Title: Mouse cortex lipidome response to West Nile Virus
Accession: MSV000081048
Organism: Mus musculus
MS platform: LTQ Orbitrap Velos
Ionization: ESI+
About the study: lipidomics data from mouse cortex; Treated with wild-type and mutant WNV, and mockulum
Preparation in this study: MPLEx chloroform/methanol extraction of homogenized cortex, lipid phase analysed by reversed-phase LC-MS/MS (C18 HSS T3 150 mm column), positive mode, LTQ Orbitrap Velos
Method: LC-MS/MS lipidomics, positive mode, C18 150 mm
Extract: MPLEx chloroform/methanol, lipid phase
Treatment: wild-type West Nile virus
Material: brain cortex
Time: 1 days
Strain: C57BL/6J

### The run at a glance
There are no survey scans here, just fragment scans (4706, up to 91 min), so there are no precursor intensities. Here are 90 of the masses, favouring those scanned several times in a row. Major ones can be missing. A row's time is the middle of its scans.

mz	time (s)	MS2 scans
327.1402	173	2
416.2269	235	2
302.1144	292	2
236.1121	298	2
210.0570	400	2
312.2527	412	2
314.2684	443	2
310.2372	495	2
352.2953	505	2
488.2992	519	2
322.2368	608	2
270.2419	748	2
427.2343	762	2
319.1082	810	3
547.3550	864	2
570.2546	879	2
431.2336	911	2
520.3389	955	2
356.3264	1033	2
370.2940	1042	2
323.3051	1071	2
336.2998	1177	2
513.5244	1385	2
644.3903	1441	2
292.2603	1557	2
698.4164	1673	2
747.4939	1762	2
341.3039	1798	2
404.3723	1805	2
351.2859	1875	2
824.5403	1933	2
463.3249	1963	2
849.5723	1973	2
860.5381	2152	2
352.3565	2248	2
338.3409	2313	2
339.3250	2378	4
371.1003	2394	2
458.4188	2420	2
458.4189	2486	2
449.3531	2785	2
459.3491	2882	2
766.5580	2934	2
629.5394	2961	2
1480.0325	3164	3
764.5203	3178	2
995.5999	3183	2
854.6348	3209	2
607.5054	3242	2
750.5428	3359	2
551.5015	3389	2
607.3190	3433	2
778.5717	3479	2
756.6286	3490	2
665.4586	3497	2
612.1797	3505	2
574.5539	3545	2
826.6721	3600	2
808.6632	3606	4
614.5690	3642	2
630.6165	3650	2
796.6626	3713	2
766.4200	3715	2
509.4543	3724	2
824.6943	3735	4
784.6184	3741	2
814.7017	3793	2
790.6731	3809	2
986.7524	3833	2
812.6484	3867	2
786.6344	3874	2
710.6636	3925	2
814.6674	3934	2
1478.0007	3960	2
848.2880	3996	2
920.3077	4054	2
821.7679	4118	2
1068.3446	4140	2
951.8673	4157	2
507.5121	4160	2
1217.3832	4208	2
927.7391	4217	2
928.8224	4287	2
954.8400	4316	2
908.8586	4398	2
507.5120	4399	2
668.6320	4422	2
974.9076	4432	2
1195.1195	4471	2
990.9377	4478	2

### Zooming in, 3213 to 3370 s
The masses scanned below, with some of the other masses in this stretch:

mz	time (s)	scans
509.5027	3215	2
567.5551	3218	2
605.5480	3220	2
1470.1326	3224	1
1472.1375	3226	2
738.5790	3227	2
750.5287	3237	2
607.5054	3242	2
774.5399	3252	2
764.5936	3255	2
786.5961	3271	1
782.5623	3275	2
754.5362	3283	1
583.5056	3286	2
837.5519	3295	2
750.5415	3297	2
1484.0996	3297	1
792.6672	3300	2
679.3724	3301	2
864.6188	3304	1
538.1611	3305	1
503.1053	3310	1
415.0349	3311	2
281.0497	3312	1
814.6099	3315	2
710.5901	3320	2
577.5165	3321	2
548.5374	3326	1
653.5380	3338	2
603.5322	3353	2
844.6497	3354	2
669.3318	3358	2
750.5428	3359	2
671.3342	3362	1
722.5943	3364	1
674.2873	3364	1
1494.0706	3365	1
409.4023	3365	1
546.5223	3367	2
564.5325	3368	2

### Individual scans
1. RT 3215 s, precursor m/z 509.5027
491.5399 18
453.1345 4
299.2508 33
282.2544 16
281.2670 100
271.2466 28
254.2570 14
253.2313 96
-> Composition C32H65N2O2+; not identified further. A better scan would help confirm this. Some main peaks are unassigned, so the spectrum may be mixed.

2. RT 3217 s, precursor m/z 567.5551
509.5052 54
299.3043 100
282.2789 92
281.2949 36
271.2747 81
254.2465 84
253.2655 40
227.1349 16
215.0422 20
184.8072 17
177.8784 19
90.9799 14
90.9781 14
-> Candidate ion formulas, none certain: C34H71N4O2+, score 0.27. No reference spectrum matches.

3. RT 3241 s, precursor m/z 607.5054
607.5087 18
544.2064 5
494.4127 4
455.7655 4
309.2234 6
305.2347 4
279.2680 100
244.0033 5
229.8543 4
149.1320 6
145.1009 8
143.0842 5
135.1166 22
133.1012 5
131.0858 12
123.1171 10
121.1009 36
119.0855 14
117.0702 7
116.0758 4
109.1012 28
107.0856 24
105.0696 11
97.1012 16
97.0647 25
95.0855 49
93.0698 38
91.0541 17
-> Ion formula probably C41H67O3+.
Assigned peaks:
  m/z 91.0541 C7H7+
  m/z 93.0698 C7H9+
  m/z 95.0855 C7H11+
  m/z 97.0647 C6H9O+
  m/z 97.1012 C7H13+
  m/z 105.0696 C8H9+
  m/z 107.0856 C8H11+
  m/z 109.1012 C8H13+
  m/z 117.0702 C9H9+
  m/z 119.0855 C9H11+
  m/z 121.1009 C9H13+
  m/z 123.1171 C9H15+
  m/z 131.0858 C10H11+
  m/z 133.1012 C10H13+
  m/z 135.1166 C10H15+
  m/z 145.1009 C11H13+
  m/z 149.1320 C11H17+
  m/z 279.2680 C19H35O+
  m/z 607.5087 C41H67O3+ precursor

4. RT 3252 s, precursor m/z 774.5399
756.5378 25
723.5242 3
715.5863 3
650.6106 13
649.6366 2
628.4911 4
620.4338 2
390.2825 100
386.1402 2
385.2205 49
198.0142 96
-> Ion formula probably C45H77NO7P+.

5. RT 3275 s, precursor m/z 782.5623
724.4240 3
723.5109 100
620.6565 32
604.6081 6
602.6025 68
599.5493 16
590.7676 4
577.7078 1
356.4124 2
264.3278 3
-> Composition C42H82NNaO8P+; not identified further. A better scan would help confirm this.

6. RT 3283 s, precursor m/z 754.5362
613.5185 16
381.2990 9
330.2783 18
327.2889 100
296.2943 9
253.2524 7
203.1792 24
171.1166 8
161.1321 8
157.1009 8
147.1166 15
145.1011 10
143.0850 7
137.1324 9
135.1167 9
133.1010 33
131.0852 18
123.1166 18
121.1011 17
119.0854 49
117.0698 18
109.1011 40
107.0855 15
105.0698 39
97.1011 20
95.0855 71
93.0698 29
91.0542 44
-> Likely formula C42H76NO8P ([M+H]+, ion C42H77NO8P+). Estimated probability 0.97. Class: Glycerophospholipids.
Assigned peaks:
  m/z 91.0542 C7H7+
  m/z 93.0698 C7H9+
  m/z 95.0855 C7H11+
  m/z 97.1011 C7H13+
  m/z 105.0698 C8H9+
  m/z 107.0855 C8H11+
  m/z 109.1011 C8H13+
  m/z 117.0698 C9H9+
  m/z 119.0854 C9H11+
  m/z 121.1011 C9H13+
  m/z 123.1166 C9H15+
  m/z 131.0852 C10H11+
  m/z 133.1010 C10H13+
  m/z 135.1167 C10H15+
  m/z 137.1324 C10H17+
  m/z 143.0850 C11H11+
  m/z 145.1011 C11H13+
  m/z 147.1166 C11H15+
  m/z 157.1009 C12H13+
  m/z 161.1321 C12H17+
  m/z 171.1166 C13H15+
  m/z 203.1792 C15H23+
  m/z 253.2524 C17H33O+
  m/z 296.2943 C19H38NO+
  m/z 327.2889 C20H39O3+
  m/z 330.2783 C22H36NO+
  m/z 381.2990 C23H41O4+
  m/z 613.5185 C40H69O4+

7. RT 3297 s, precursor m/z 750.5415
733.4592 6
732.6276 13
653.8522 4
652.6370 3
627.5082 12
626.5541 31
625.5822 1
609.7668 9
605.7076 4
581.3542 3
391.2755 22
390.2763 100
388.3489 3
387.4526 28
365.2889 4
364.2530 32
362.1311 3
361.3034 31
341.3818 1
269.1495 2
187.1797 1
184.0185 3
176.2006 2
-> Ion formula probably C43H77NO7P+. Estimated probability 0.74. Class: Glycerophospholipids.
Assigned peaks:
  m/z 390.2763 C20H41NO4P+
  m/z 627.5082 C37H72O5P+

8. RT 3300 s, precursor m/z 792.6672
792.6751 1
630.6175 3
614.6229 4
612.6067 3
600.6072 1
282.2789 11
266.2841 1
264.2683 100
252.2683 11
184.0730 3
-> A weak lead: HexCer 42:2;O2, C48H91NO8, [M+H-H2O]+. Estimated probability 0.55.
Assigned peaks:
  m/z 252.2683 C17H34N+
  m/z 264.2683 C18H34N+
  m/z 282.2789 C18H36NO+
  m/z 614.6229 C42H80NO+
  m/z 792.6751 C48H90NO7+ precursor

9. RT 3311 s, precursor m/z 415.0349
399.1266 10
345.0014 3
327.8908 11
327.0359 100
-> Likely inorganic or metal-containing ion. A better scan would help confirm this. Estimated probability 0.78.

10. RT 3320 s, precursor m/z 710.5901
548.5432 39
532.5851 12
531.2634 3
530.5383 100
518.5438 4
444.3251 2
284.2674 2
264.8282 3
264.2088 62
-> Ion formula probably C42H80NO7+. A better scan would help confirm this.

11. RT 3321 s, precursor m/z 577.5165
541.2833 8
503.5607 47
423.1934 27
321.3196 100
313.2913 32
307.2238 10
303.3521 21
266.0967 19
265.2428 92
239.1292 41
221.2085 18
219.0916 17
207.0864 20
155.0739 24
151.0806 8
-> Composition C37H69O4+; not identified further. A better scan would help confirm this.

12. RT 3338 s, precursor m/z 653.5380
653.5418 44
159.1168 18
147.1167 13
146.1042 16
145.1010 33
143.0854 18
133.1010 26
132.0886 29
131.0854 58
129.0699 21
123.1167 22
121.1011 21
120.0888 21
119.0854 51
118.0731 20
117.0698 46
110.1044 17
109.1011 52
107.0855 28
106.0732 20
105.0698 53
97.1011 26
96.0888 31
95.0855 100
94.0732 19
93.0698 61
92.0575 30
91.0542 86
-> Small ions: 159.1168 C12H15+, 147.1167 C11H15+, 145.1010 C11H13+, 143.0854 C11H11+, 133.1010 C10H13+, 131.0854 C10H11+, 129.0699 C10H9+, 123.1167 C9H15+, 121.1011 C9H13+, 119.0854 C9H11+, 117.0698 C9H9+, 109.1011 C8H13+, 107.0855 C8H11+, 105.0698 C8H9+, 97.1011 C7H13+, 95.0855 C7H11+, 93.0698 C7H9+, 91.0542 C7H7+. Possible markers: 91.0542 (benzyl or tropylium). No formula scored well. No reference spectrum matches.

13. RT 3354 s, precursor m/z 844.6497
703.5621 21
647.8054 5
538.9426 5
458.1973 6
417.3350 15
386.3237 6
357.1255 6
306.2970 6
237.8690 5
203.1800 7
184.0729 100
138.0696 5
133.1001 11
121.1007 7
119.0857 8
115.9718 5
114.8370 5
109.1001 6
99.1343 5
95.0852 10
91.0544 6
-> Small ions: 121.1007 C9H13+, 119.0857 C9H11+, 95.0852 C7H11+, 91.0544 C7H7+. No formula scored well. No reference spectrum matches.

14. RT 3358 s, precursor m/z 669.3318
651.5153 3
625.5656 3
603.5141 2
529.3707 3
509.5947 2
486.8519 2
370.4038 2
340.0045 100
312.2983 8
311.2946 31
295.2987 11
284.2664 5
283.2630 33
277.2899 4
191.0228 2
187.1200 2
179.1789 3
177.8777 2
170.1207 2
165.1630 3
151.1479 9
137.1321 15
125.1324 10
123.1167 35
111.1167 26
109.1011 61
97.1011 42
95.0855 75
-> Small ions: 151.1479 C11H19+, 137.1321 C10H17+, 125.1324 C9H17+, 123.1167 C9H15+, 111.1167 C8H15+, 109.1011 C8H13+, 97.1011 C7H13+, 95.0855 C7H11+. No formula scored well. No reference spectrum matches.

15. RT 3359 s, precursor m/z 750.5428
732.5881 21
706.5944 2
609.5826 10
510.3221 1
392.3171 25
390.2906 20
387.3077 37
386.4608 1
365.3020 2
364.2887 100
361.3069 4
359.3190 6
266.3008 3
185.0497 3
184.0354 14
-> Ion formula probably C43H77NO7P+. A better scan would help confirm this. Estimated probability 0.83.
Assigned peaks:
  m/z 392.3171 C24H42NO3+

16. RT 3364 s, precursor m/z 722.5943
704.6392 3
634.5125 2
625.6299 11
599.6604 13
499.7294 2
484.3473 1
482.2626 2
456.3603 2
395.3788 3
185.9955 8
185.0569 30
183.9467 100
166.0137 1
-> Candidate ion formulas, none certain: C40H86NO5P2+, score 0.12. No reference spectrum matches.

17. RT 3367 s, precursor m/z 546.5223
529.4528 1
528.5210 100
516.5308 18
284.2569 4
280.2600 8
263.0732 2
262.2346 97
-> Ion formula probably C36H68NO2+. Some main peaks are unassigned, so the spectrum may be mixed.

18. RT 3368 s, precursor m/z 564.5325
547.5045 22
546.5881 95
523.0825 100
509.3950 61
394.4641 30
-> Composition C36H70NO3+; not identified further. A better scan would help confirm this.

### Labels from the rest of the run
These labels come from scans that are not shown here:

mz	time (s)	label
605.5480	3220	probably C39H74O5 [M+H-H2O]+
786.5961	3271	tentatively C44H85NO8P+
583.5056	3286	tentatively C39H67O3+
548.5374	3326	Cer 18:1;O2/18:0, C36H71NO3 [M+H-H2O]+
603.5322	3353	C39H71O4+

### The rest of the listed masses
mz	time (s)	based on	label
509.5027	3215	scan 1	probably C32H65N2O2+ (the spectrum may be mixed)
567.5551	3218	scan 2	no label
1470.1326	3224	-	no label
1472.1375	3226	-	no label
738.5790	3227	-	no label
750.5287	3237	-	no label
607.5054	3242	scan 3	tentatively C41H67O3+
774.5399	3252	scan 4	tentatively C45H77NO7P+
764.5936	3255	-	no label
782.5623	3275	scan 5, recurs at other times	probably C42H82NNaO8P+ (perhaps background, or a peak's tail)
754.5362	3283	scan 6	probably C42H76NO8P [M+H]+
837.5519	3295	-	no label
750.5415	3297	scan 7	tentatively C43H77NO7P+
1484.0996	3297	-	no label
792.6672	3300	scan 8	tentatively HexCer 42:2;O2, C48H91NO8 [M+H-H2O]+
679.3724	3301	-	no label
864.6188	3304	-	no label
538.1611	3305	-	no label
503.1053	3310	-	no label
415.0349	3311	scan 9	probably an inorganic or metal-containing ion
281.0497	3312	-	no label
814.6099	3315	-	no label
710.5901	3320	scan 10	tentatively C42H80NO7+
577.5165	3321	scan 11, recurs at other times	probably C37H69O4+ (perhaps background, or a peak's tail)
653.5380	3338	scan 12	no label
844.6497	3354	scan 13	no label
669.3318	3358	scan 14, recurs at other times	no label (perhaps background, or a peak's tail)
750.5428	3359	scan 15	tentatively C43H77NO7P+
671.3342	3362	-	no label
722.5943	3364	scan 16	no label
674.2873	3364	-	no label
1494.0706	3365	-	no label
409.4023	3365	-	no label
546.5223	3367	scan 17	tentatively C36H68NO2+ (the spectrum may be mixed)
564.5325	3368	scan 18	probably C36H70NO3+